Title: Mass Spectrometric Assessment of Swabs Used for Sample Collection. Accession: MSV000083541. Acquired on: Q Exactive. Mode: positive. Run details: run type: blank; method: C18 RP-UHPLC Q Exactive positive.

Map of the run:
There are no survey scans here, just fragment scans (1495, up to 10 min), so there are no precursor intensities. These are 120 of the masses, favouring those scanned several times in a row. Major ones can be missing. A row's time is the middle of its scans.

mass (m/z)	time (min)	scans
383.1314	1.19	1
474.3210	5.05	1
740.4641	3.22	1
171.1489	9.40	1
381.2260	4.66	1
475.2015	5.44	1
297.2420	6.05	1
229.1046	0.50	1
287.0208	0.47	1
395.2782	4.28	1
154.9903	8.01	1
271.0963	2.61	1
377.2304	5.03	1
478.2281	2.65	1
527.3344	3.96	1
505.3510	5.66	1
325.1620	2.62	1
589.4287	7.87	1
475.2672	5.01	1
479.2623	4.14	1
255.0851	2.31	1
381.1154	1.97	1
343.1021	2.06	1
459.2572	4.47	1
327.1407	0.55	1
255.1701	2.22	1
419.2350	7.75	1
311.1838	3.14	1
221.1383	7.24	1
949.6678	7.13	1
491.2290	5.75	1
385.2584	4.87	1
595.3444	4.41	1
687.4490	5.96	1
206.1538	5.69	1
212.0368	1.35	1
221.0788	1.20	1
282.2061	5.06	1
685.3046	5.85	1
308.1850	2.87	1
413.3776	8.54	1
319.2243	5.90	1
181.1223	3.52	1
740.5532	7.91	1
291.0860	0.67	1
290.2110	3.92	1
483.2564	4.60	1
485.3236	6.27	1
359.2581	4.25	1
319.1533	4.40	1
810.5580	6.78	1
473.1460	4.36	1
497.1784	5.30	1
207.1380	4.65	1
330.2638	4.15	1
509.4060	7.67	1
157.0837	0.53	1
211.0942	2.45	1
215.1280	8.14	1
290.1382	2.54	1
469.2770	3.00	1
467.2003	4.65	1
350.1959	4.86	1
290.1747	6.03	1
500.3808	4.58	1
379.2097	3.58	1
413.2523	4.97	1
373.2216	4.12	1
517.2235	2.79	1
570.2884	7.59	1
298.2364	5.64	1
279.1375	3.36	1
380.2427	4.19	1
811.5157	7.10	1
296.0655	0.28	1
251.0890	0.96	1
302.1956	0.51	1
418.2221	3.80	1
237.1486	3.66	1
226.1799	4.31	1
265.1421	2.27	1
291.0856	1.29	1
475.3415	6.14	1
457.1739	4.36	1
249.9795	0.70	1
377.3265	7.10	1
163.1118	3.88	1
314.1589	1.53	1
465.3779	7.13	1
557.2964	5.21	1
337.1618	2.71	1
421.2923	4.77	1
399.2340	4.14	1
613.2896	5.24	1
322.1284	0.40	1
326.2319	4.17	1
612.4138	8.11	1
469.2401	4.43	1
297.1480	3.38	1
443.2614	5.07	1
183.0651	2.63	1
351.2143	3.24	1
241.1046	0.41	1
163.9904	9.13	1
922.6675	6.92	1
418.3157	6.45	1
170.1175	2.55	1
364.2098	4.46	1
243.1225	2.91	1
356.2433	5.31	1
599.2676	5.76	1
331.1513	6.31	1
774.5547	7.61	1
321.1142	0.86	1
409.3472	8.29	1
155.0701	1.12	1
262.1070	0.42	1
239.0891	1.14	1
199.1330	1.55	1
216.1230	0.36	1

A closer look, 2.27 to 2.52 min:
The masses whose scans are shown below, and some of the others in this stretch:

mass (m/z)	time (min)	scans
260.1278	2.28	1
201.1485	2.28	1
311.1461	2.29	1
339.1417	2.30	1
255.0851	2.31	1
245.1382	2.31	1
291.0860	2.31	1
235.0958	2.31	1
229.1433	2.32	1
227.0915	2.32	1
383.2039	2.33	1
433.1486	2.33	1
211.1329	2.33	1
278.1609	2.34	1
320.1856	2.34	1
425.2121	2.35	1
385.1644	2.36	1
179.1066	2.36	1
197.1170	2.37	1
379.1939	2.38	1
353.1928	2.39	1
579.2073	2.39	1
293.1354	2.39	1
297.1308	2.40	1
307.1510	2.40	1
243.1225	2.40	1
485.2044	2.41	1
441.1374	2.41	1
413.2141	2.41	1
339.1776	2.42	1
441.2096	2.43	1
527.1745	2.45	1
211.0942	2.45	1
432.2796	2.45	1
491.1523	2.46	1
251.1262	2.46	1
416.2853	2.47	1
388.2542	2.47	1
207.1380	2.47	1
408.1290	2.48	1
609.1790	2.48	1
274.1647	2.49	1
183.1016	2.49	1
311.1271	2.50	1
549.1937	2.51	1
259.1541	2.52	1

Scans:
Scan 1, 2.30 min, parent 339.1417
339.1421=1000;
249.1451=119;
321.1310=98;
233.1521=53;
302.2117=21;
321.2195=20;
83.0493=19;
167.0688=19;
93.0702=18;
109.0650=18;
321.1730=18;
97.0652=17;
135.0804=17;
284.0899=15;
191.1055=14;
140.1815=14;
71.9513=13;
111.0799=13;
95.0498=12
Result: Fragments: 321.1310 C15H22NaO6+, 233.1521 C13H22NaO2+, 83.0493 C5H7O+. Tentative composition C15H24NaO7+.

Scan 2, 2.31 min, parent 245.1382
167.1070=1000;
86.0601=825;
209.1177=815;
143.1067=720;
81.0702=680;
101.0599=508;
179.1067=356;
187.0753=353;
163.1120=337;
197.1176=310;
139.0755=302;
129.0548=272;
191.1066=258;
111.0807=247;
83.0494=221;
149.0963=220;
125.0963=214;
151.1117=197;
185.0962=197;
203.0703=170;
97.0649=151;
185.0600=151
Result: Tentative composition C12H21O5+.

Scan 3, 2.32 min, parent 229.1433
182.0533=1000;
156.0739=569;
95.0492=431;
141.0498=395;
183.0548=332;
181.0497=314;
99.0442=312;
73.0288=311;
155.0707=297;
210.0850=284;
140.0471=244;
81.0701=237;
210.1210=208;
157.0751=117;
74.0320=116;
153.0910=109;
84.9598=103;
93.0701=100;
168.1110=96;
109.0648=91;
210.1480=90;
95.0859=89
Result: Likely formula C12H20O4 ([M+H]+, ion C12H21O4+). Some main peaks are unassigned, so the spectrum may be mixed.

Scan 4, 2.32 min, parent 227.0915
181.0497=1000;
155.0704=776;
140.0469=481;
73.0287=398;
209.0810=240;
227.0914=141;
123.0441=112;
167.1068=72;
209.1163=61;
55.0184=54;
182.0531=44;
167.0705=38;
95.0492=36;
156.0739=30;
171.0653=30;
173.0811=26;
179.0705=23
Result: [M+H]+ of C11H14O5, probably COc1cc(C(=O)CCO)cc(OC)c1O. Likely class: Organooxygen compounds.
Ranked candidates for C11H14O5 [M+H]+: COc1cc(C(=O)CCO)cc(OC)c1O: 73%; not listed: 27%

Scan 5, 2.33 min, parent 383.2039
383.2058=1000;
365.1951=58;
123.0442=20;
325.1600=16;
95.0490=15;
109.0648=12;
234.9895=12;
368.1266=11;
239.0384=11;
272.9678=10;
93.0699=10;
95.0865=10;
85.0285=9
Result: Tentative composition C18H32NaO7+.

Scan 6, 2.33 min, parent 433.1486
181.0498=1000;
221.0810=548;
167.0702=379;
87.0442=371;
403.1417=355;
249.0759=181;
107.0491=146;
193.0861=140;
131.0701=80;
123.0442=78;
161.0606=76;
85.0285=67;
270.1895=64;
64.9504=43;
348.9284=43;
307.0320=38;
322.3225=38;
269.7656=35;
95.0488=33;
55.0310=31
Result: Likely formula C22H24O9 ([M+H]+, ion C22H25O9+).
Ranked candidates for C22H24O9 [M+H]+: C=C(C(=O)c1cc(OC)c(O)c(OC)c1)C(CO)C(=O)c1cc(OC)c(O)c(OC)c1: 18%; COc1cc(C2OC(=O)C3C(c4cc(OC)c(O)c(OC)c4)OCC23)cc(OC)c1O (in silico): 9%; not listed: 73%

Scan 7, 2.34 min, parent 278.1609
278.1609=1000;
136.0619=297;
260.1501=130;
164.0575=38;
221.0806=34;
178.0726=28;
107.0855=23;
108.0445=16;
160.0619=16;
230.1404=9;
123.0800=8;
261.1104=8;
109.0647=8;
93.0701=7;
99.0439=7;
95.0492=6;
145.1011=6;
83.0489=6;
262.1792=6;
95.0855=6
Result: Tentative composition C13H20N5O2+.
Ranked candidates for C13H19N5O2 [M+H]+: CCCC=CC(O)C(CO)n1cnc2c(N)ncnc21 (in silico): 11%; not listed: 89%

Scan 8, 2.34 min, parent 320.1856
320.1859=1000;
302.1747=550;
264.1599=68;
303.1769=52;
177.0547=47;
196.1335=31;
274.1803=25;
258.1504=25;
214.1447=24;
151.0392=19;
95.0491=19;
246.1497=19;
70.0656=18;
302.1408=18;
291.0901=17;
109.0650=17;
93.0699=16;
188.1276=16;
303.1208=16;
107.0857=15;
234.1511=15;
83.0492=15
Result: The ion is C18H26NO4+.
Ranked candidates for C18H25NO4 [M+H]+: CC1=CC2(CCCCN3C(C4CC(C)C(=O)O4)CCC32)OC1=O: 19%; not listed: 81%

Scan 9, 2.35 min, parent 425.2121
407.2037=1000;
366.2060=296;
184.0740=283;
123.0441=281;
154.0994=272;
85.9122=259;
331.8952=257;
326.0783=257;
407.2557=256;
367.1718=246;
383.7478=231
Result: Ranked ion formulas (unconfirmed): C17H33N2O10+, score 0.54. The first would be C17H32N2O10 as [M+H]+. Low-mass fragments fit 123.0441 C7H7O2+.

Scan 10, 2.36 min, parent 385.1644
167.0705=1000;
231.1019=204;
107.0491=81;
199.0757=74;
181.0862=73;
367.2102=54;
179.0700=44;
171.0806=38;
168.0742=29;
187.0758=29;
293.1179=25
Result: The ion is C22H25O6+.

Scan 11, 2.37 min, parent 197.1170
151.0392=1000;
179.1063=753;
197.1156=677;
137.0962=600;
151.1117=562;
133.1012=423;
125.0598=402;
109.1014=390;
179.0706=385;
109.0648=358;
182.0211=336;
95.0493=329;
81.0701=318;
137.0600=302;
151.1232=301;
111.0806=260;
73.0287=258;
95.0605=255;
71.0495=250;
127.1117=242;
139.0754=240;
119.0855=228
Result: Assigned ions: 179.1063 C11H15O2+, 151.1117 C10H15O+, 137.0962 C9H13O+, 133.1012 C10H13+. The ion is C11H17O3+.

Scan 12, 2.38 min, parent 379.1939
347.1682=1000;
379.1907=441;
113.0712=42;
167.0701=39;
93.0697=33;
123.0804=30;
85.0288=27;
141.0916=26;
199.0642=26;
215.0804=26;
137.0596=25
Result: Likely formula C15H32O9 ([M+Na]+, ion C15H32NaO9+). This ion alone may not settle the call.

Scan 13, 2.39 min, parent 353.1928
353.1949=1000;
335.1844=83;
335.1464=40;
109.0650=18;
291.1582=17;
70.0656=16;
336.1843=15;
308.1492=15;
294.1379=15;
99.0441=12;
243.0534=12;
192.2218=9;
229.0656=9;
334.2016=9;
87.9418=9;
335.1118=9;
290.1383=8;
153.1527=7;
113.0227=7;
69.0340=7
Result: Low-mass fragments fit 109.0650 C7H9O+, 99.0441 C5H7O2+, 70.0656 C4H8N+, 69.0340 C4H5O+.

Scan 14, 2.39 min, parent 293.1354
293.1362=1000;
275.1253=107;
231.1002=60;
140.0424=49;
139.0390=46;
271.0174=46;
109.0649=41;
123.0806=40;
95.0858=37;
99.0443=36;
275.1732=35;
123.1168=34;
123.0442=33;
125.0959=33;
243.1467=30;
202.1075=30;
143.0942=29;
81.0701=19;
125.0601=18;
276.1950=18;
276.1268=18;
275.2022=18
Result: Assigned ions: 275.1253 C14H20NaO4+, 231.1002 C12H16NaO3+, 139.0390 C7H7O3+, 109.0649 C7H9O+, 99.0443 C5H7O2+, 95.0858 C7H11+. Tentative composition C14H22NaO5+.

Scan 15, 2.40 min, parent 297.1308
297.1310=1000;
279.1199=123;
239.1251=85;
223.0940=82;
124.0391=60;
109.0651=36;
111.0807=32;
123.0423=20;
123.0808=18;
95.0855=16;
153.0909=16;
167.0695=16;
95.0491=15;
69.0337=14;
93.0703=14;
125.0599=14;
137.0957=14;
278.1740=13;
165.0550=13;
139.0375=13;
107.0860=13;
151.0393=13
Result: Fragments: 279.1199 C13H20NaO5+, 239.1251 C11H20NaO4+, 223.0940 C10H16NaO4+. Tentative composition C13H22NaO6+.

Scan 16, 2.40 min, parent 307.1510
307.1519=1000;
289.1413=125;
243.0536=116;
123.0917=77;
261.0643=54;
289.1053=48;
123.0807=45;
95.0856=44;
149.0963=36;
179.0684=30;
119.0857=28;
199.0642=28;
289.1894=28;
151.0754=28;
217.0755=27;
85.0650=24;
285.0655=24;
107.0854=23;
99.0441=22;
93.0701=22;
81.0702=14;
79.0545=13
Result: The ion is C15H24NaO5+. This scan alone may not settle the call.

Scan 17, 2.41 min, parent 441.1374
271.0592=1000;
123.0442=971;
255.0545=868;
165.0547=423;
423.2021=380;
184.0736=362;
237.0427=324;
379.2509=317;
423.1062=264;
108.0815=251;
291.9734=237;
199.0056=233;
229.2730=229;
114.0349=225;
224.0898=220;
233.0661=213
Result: Low-mass fragments fit 123.0442 C7H7O2+, 108.0815 C7H10N+.

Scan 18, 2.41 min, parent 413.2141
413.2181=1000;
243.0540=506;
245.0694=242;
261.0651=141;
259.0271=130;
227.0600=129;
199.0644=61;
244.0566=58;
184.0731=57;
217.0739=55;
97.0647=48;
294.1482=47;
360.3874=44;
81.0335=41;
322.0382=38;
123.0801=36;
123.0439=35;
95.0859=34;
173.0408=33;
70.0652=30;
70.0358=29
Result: Low-mass fragments fit 123.0439 C7H7O2+, 97.0647 C6H9O+, 95.0859 C7H11+, 81.0335 C5H5O+, 70.0652 C4H8N+.

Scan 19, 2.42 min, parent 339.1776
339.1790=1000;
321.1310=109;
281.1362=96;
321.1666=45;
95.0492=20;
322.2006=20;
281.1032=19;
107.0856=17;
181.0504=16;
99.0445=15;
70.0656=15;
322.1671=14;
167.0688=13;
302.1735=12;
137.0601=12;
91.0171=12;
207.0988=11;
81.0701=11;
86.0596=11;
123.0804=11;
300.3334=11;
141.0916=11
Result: Losses from the precursor: H2O to 321.1666. Low-mass fragments fit 137.0601 C8H9O2+, 107.0856 C8H11+, 99.0445 C5H7O2+, 95.0492 C6H7O+, 70.0656 C4H8N+.

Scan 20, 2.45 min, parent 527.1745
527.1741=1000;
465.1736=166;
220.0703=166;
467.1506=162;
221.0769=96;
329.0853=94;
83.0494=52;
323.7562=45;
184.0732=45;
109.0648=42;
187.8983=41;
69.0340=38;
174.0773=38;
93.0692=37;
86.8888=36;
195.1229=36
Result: Likely formula C22H32O13 ([M+Na]+, ion C22H32NaO13+). Likely class: Saccharolipids. This scan alone may not settle the call.
Ranked candidates for C22H32O13 [M+Na]+: COc1cc(CCO)cc(OC)c1OC1OC(COC(=O)CC(C)(O)CC(=O)O)C(O)C(O)C1O (in silico): 8%; COc1cc(CC(O)CO)ccc1OC1OC(COC(=O)CC(C)(O)CC(=O)O)C(O)C(O)C1O (in silico): 3%; not listed: 89%

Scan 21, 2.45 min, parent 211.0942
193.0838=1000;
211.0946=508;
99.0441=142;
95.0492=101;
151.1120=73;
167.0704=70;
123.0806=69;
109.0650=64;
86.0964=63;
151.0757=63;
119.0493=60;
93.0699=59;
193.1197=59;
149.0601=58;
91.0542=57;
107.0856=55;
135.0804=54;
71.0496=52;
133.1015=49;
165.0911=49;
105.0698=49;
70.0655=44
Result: Fragments: 193.0838 C9H14NaO3+, 99.0441 C5H7O2+, 95.0492 C6H7O+. Likely formula C9H16O4 ([M+Na]+, ion C9H16NaO4+).
Ranked candidates for C9H16O4 [M+Na]+: Azelaic acid, O=C(O)CCCCCCCC(=O)O: 30%; Eucommiol, OCCC1C(CO)=C(CO)CC1O: 5%; not listed: 65%

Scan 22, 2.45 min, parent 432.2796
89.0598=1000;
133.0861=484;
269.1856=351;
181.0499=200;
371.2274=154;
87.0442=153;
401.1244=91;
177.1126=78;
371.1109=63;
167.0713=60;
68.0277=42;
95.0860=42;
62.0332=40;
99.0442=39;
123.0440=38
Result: [M+NH4]+ of C18H38O10, probably Nonaethylene glycol, OCCOCCOCCOCCOCCOCCOCCOCCOCCO. Likely class: Organooxygen compounds.
Ranked candidates for C18H38O10 [M+NH4]+: Nonaethylene glycol, OCCOCCOCCOCCOCCOCCOCCOCCOCCO: 81%; not listed: 19%

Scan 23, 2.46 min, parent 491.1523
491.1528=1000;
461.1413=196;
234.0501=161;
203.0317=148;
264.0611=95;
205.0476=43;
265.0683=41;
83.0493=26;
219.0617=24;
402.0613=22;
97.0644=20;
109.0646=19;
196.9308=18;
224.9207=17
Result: Likely formula C22H28O11 ([M+Na]+, ion C22H28NaO11+).
Ranked candidates for C22H28O11 [M+Na]+: COc1cc(C(O)C(CO)Oc2c(OC)cc(C(=O)C(O)CO)cc2OC)cc(OC)c1O (in silico): 20%; not listed: 80%

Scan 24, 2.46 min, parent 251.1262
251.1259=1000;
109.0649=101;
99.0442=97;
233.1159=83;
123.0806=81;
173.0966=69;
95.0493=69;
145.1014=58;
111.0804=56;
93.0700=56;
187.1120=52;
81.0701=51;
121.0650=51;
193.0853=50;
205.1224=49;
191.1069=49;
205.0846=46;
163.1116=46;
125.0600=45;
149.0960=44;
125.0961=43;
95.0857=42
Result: Ranked ion formulas (unconfirmed): C12H20NaO4+, score 0.09. Losses from the precursor: H2O to 233.1159, C2H6O to 205.0846. Low-mass fragments fit 145.1014 C11H13+, 111.0804 C7H11O+, 109.0649 C7H9O+, 99.0442 C5H7O2+, 95.0493 C6H7O+.

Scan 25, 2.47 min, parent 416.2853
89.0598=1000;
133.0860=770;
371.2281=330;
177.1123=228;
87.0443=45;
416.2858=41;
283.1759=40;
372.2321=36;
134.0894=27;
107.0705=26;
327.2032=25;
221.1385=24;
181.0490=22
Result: Fragment formulas: 371.2281 C16H35O9+, 177.1123 C8H17O4+, 133.0860 C6H13O3+, 89.0598 C4H9O2+. Likely formula C18H38O9 ([M+NH4]+, ion C18H42NO9+). Likely class: Organooxygen compounds.
Ranked candidates for C18H38O9 [M+NH4]+: 3,6,9,12,15,18,21,24-octaoxahexacosan-1-ol, CCOCCOCCOCCOCCOCCOCCOCCOCCO: 41%; not listed: 59%

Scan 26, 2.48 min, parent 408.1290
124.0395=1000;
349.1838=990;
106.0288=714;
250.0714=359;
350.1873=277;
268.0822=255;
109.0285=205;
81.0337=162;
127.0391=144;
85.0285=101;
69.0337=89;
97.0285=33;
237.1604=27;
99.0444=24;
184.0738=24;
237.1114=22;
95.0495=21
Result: Likely formula C19H21NO9 ([M+H]+, ion C19H22NO9+). Likely class: Organooxygen compounds.
Ranked candidates for C19H21NO9 [M+H]+: COc1cc(O)ccc1OC1OC(COC(=O)c2cccnc2)C(O)C(O)C1O (in silico): 9%; COc1cc(OC2OC(COC(=O)c3cccnc3)C(O)C(O)C2O)ccc1O (in silico): 3%; not listed: 88%

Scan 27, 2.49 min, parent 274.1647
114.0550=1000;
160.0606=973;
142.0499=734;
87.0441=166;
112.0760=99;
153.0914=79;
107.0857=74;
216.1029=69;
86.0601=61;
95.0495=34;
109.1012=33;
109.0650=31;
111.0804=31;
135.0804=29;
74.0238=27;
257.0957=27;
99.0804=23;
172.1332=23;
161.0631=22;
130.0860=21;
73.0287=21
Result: Assigned product ions: 160.0606 C6H10NO4+, 142.0499 C6H8NO3+, 114.0550 C5H8NO2+, 87.0441 C4H7O2+. Likely formula C13H23NO5 ([M+H]+, ion C13H24NO5+). Likely class: Carboxylic acids and derivatives.

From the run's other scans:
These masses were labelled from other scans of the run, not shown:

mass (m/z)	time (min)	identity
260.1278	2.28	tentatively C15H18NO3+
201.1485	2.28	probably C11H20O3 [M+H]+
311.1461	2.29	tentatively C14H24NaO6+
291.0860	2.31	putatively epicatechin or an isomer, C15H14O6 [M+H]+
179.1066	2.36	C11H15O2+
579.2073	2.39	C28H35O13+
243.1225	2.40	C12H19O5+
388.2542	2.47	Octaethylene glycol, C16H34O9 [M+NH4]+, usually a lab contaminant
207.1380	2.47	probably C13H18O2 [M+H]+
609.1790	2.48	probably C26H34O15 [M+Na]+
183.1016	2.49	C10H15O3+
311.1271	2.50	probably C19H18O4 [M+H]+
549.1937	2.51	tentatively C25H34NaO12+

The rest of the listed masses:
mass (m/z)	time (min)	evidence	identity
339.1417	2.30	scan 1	tentatively C15H24NaO7+
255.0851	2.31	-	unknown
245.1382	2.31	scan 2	tentatively C12H21O5+
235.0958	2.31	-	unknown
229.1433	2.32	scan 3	probably C12H20O4 [M+H]+ (the spectrum may be mixed)
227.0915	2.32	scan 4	likely COc1cc(C(=O)CCO)cc(OC)c1O, C11H14O5 [M+H]+
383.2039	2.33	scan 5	tentatively C18H32NaO7+
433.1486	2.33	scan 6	probably C22H24O9 [M+H]+
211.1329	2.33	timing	probably [M+H-H2O]+ of the molecule that gives 229.1433 (C12H20O4)
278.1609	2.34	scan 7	tentatively C13H20N5O2+
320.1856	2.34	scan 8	C18H26NO4+
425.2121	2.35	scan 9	unknown
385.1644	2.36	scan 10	C22H25O6+
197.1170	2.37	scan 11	C11H17O3+
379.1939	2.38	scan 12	probably C15H32O9 [M+Na]+
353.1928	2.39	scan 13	unknown
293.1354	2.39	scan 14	tentatively C14H22NaO5+, in a PEG-type series, so probably a contaminant
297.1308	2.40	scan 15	tentatively C13H22NaO6+
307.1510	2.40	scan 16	probably C15H24NaO5+
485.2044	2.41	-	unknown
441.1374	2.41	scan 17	unknown
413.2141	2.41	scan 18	unknown
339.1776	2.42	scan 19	unknown
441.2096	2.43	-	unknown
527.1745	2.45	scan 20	probably C22H32O13 [M+Na]+
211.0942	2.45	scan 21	probably C9H16O4 [M+Na]+
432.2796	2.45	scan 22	likely Nonaethylene glycol, C18H38O10 [M+NH4]+, usually a lab contaminant
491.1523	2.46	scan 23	probably C22H28O11 [M+Na]+
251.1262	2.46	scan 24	unknown
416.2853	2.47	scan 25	probably C18H38O9 [M+NH4]+, in a PEG-type series, so probably a contaminant
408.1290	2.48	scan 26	probably C19H21NO9 [M+H]+
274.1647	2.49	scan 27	probably C13H23NO5 [M+H]+
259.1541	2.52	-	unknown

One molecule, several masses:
- At 2.32 min, 2 masses probably come from one molecule, C12H20O4: 229.1433 [M+H]+ and 211.1329 [M+H-H2O]+.